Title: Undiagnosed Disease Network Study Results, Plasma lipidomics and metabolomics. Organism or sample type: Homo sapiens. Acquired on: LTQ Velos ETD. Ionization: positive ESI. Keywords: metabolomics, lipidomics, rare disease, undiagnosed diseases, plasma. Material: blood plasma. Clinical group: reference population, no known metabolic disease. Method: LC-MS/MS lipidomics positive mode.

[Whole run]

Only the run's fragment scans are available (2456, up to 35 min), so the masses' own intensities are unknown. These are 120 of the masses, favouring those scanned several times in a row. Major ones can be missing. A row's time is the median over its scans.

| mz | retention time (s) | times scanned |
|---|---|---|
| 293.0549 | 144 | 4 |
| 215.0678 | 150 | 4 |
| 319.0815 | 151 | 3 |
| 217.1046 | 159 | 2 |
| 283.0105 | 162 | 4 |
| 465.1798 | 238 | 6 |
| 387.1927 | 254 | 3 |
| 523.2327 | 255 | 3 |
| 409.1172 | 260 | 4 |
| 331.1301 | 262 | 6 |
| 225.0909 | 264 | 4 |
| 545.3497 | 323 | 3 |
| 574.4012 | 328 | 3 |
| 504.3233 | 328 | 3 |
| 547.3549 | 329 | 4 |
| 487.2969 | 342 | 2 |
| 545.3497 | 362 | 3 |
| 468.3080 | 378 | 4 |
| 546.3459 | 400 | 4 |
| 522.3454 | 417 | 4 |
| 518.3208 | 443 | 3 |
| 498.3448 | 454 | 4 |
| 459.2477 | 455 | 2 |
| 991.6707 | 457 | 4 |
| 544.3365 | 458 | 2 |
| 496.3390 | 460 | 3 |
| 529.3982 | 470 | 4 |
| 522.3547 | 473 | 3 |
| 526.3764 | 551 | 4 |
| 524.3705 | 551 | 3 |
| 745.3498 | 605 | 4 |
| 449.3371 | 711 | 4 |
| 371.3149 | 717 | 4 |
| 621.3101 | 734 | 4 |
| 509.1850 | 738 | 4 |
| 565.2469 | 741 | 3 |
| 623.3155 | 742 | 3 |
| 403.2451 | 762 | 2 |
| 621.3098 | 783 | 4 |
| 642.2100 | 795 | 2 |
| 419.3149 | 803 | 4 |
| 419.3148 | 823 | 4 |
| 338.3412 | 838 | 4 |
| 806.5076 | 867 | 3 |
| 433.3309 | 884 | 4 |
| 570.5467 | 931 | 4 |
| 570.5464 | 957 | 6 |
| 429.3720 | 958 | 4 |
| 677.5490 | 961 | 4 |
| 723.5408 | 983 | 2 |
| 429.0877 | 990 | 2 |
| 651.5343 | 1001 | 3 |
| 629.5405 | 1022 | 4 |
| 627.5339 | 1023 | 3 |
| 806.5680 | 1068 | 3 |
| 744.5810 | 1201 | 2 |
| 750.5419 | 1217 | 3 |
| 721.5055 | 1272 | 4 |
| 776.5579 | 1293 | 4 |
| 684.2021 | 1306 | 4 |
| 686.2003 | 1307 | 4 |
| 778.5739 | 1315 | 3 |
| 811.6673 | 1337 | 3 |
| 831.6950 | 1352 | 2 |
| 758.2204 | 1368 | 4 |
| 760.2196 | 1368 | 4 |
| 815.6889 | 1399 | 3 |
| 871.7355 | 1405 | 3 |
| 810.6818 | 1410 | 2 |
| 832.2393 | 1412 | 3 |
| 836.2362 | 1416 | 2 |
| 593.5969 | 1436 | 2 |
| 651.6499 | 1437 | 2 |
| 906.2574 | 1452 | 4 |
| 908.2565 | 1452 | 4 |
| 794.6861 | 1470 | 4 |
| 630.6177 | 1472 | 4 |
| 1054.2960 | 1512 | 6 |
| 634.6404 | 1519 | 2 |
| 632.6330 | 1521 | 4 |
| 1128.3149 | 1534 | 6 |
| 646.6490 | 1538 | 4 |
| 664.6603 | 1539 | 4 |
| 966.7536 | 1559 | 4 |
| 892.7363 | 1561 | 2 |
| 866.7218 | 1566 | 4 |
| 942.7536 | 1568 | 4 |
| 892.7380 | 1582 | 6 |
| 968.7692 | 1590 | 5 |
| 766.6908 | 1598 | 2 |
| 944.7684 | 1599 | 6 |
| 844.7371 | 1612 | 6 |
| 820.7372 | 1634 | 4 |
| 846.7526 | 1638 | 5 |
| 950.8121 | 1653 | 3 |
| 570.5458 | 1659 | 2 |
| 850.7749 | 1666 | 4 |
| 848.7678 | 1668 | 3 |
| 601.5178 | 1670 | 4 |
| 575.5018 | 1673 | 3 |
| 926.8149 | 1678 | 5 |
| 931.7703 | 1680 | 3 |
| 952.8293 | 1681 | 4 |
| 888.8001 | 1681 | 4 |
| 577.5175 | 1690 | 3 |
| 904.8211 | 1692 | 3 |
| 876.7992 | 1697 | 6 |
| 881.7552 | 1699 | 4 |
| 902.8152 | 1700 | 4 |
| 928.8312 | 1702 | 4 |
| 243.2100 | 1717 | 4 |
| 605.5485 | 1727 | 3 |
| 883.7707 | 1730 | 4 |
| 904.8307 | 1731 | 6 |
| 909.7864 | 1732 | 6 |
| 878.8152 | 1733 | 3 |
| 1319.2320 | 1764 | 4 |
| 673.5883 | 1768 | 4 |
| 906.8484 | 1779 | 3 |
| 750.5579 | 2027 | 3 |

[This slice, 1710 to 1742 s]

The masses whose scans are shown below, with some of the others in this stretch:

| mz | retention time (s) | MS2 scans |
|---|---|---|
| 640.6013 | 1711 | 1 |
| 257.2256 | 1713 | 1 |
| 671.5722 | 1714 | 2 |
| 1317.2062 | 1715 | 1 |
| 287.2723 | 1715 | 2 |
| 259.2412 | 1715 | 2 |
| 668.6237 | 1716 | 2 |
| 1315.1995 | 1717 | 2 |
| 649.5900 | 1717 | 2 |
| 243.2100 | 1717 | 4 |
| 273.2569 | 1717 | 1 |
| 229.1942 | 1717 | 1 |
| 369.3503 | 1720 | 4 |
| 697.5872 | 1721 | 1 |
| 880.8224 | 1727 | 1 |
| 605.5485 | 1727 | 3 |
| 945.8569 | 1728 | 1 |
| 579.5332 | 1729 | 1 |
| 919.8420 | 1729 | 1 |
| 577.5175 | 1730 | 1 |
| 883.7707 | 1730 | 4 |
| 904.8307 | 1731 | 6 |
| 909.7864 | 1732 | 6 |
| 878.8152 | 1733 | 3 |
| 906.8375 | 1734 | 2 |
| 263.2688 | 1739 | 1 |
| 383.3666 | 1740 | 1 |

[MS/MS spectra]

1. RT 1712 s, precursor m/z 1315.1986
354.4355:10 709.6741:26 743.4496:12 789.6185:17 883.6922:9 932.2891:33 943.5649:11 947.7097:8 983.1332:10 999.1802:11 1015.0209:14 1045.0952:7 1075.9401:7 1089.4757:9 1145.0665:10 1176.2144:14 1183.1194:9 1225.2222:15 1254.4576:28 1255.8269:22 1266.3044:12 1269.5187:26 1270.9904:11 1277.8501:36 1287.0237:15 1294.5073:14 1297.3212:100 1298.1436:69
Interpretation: The ion is C90H156NO4+. Another ion of the same compound would help confirm this. Some main peaks are unassigned, so the spectrum may be mixed.

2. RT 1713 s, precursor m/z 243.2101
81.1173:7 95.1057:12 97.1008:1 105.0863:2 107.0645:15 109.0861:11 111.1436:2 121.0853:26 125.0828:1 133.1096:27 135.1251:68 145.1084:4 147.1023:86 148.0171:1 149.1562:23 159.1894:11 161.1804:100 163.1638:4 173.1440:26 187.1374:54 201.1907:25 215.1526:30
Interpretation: The ion is C18H27+. This scan alone may not settle the call. Some main peaks are unassigned, so the spectrum may be mixed.

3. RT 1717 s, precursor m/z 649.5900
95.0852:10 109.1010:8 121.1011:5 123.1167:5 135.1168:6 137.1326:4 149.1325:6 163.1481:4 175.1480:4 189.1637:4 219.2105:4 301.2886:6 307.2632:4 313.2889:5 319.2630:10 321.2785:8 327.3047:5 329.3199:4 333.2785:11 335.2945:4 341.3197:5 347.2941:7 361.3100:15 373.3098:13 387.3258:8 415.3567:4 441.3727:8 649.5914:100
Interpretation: Tentative composition C45H77O2+. (p = 0.77).
Annotated peaks: 95.0852: C7H11+; 109.1010: C8H13+; 121.1011: C9H13+; 123.1167: C9H15+; 135.1168: C10H15+; 137.1326: C10H17+; 149.1325: C11H17+; 163.1481: C12H19+; 175.1480: C13H19+; 189.1637: C14H21+; 219.2105: C16H27+; 301.2886: C22H37+; 307.2632: C20H35O2+; 313.2889: C23H37+; 319.2630: C21H35O2+; 321.2785: C21H37O2+; 327.3047: C24H39+; 329.3199: C24H41+; 333.2785: C22H37O2+; 335.2945: C22H39O2+; 341.3197: C25H41+; 347.2941: C23H39O2+; 361.3100: C24H41O2+; 373.3098: C25H41O2+; 387.3258: C26H43O2+; 415.3567: C28H47O2+; 441.3727: C30H49O2+; 649.5914: C45H77O2+ (precursor)

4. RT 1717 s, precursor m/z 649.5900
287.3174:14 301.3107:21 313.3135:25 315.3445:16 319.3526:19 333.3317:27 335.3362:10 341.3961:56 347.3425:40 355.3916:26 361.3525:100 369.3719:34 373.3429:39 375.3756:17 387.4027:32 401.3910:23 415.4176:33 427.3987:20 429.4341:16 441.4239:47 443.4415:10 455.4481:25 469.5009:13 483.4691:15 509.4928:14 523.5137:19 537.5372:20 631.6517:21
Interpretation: Tentative composition C45H77O2+. This scan alone may not settle the call. Some main peaks are unassigned, so the spectrum may be mixed.

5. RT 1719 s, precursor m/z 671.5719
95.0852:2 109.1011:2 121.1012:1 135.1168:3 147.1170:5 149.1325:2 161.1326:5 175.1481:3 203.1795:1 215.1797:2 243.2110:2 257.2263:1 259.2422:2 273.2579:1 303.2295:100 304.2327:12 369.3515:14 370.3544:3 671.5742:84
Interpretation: C45H76O2, [M+Na]+: CE 18:2 or an isomer (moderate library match). Compound class: cholesteryl ester.
Annotated peaks: 121.1012: C9H13+; 161.1326: C12H17+; 259.2422: C19H31+; 303.2295: C18H32NaO2+; 369.3515: C27H45+; 671.5742: C45H76NaO2+ (precursor)

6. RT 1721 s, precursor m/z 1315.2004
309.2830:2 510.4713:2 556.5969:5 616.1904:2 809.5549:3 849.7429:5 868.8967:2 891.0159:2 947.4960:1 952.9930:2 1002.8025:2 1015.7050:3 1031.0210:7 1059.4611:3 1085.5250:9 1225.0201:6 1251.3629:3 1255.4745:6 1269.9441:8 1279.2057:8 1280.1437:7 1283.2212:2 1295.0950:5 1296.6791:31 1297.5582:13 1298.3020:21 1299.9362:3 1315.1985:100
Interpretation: The ion is C90H156NO4+. Another ion of the same compound would help confirm this.

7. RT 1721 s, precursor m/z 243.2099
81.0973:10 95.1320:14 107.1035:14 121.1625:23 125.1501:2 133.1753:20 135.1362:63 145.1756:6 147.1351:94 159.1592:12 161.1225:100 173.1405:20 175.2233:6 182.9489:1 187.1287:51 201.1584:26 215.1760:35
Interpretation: The ion is C18H27+. This scan alone may not settle the call. Some main peaks are unassigned, so the spectrum may be mixed.

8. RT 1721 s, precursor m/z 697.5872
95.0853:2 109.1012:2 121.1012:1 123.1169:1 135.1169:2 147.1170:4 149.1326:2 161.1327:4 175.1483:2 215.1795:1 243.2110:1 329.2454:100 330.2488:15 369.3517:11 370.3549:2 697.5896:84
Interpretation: Ion C47H78NaO2+, likely [M+Na]+ of C47H78O2; structure open. (p = 0.95). Likely class: Steroids and steroid derivatives.
Annotated peaks: 161.1327: C12H17+; 329.2454: C20H34NaO2+; 369.3517: C27H45+; 697.5896: C47H78NaO2+ (precursor)

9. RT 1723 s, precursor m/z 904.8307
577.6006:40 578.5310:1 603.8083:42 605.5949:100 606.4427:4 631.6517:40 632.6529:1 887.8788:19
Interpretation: Tentative composition C57H110NO6+.

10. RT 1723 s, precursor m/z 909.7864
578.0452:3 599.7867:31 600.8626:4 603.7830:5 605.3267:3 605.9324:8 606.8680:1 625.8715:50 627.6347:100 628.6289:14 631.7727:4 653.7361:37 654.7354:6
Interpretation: The ion is C57H106NaO6+. This scan alone may not settle the call.

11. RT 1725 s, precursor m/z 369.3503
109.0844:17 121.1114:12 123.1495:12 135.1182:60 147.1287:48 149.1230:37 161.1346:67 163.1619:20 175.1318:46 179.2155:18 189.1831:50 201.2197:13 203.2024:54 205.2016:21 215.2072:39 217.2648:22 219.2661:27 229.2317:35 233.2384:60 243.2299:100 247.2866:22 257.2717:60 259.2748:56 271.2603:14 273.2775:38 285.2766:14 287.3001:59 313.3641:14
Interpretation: Tentative composition C27H45+. This scan alone may not settle the call. Some main peaks are unassigned, so the spectrum may be mixed.

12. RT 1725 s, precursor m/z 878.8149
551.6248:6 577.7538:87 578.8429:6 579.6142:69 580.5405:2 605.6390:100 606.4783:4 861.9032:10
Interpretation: Tentative composition C55H108NO6+. This scan alone may not settle the call.

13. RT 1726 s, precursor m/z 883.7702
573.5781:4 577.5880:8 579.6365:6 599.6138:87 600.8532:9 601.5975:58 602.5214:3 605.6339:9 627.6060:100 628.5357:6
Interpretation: Ion C55H104NaO6+, likely [M+Na]+ of C55H104O6; structure open. (p = 0.92). Likely class: Glycerolipids. This scan alone may not settle the call.
Annotated peaks: 599.6138: C42H79O+

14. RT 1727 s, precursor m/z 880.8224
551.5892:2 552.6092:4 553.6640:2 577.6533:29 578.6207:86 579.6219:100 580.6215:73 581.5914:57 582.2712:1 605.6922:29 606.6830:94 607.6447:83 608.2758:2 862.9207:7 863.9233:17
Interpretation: Tentative composition C55H108NO6+. The selected precursor is its M+2 isotope peak.

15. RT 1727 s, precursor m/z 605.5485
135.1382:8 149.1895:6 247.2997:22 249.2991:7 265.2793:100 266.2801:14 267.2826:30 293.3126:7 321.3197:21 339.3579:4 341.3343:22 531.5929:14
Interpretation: Tentative composition C39H73O4+. This scan alone may not settle the call.

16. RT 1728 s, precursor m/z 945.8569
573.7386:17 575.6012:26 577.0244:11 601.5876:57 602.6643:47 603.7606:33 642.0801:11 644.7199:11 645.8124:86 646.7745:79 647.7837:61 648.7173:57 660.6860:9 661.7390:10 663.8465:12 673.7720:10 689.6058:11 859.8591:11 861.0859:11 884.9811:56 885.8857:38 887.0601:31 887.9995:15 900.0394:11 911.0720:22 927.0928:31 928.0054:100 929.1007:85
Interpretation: Tentative composition C59H113N2O6+. Another ion of the same compound would help confirm this.

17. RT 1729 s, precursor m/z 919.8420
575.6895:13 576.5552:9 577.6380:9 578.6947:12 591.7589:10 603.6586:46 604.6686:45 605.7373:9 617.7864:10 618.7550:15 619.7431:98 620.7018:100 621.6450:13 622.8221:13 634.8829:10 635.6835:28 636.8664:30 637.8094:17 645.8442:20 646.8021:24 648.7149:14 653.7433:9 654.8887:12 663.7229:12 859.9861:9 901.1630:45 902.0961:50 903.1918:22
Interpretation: Tentative composition C57H111N2O6+. Another ion of the same compound would help confirm this.

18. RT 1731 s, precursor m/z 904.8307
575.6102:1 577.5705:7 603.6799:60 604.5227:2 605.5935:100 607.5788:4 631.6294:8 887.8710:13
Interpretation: Tentative composition C57H110NO6+.

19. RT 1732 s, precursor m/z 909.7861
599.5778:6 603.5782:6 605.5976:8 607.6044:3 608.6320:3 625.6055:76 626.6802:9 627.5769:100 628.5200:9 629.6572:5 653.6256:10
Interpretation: The ion is C57H106NaO6+. This scan alone may not settle the call.

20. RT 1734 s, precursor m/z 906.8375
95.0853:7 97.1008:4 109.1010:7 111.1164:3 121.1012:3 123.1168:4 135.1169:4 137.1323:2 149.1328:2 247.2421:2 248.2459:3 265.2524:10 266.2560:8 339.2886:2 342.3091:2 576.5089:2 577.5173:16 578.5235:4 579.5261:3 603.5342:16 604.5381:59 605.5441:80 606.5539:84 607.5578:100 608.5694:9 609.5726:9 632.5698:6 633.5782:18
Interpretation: The ion is C57H110NO6+. The selected precursor is its M+2 isotope peak.

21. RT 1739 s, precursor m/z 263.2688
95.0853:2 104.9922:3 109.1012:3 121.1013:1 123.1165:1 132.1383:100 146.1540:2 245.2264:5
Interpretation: Tentative composition C14H35N2O2+. (p = 0.74).
Annotated peaks: 132.1383: C7H18NO+

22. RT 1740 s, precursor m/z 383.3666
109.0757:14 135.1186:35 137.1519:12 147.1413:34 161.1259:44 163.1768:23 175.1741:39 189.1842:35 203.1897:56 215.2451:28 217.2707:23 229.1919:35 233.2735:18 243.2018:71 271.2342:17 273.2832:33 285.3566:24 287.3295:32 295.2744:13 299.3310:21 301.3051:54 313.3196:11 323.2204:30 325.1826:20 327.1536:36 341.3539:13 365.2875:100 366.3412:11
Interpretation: The ion is C28H47+. This scan alone may not settle the call.

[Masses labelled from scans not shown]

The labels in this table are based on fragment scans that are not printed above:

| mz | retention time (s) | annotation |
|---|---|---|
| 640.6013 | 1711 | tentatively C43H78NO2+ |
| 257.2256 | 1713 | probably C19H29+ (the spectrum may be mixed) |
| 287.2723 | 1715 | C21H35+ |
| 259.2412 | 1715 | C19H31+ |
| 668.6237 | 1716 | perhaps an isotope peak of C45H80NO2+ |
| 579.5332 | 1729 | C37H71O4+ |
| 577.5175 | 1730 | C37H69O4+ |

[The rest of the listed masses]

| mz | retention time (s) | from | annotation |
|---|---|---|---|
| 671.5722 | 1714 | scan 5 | tentatively CE 18:2 or an isomer, C45H76O2 [M+Na]+ |
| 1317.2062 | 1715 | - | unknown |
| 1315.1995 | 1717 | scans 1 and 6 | probably C90H156NO4+ (the spectrum may be mixed) |
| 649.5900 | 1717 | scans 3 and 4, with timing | probably [M+H]+ of the molecule that gives 671.5722 (tentatively CE 18:2 or an isomer) |
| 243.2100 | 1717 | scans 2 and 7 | probably C18H27+ (the spectrum may be mixed) |
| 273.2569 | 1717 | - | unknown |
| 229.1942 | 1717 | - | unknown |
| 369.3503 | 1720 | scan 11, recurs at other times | tentatively C27H45+ (the spectrum may be mixed) (perhaps background, or a peak's tail) |
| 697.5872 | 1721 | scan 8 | probably C47H78O2 [M+Na]+ |
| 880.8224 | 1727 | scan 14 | perhaps an isotope peak of C55H108NO6+ |
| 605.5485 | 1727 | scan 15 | tentatively C39H73O4+ |
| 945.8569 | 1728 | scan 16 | tentatively C59H113N2O6+ |
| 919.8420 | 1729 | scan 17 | tentatively C57H111N2O6+ |
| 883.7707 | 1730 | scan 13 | probably C55H104O6 [M+Na]+ |
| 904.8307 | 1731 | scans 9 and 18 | tentatively C57H110NO6+ |
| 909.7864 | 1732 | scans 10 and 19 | probably C57H106NaO6+ |
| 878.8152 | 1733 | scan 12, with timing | probably [M+NH4]+ of the molecule that gives 883.7707 (C55H104O6) |
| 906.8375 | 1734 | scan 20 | perhaps an isotope peak of C57H110NO6+ |
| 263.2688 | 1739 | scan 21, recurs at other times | tentatively C14H35N2O2+ (perhaps background, or a peak's tail) |
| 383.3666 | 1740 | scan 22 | probably C28H47+ |

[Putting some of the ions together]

- At 1714 s, 2 masses probably come from one molecule, tentatively CE 18:2 or an isomer (C45H76O2): 671.5722 [M+Na]+ and 649.5900 [M+H]+.
- At 1730 s, 2 masses probably come from one molecule, C55H104O6: 883.7707 [M+Na]+ and 878.8152 [M+NH4]+.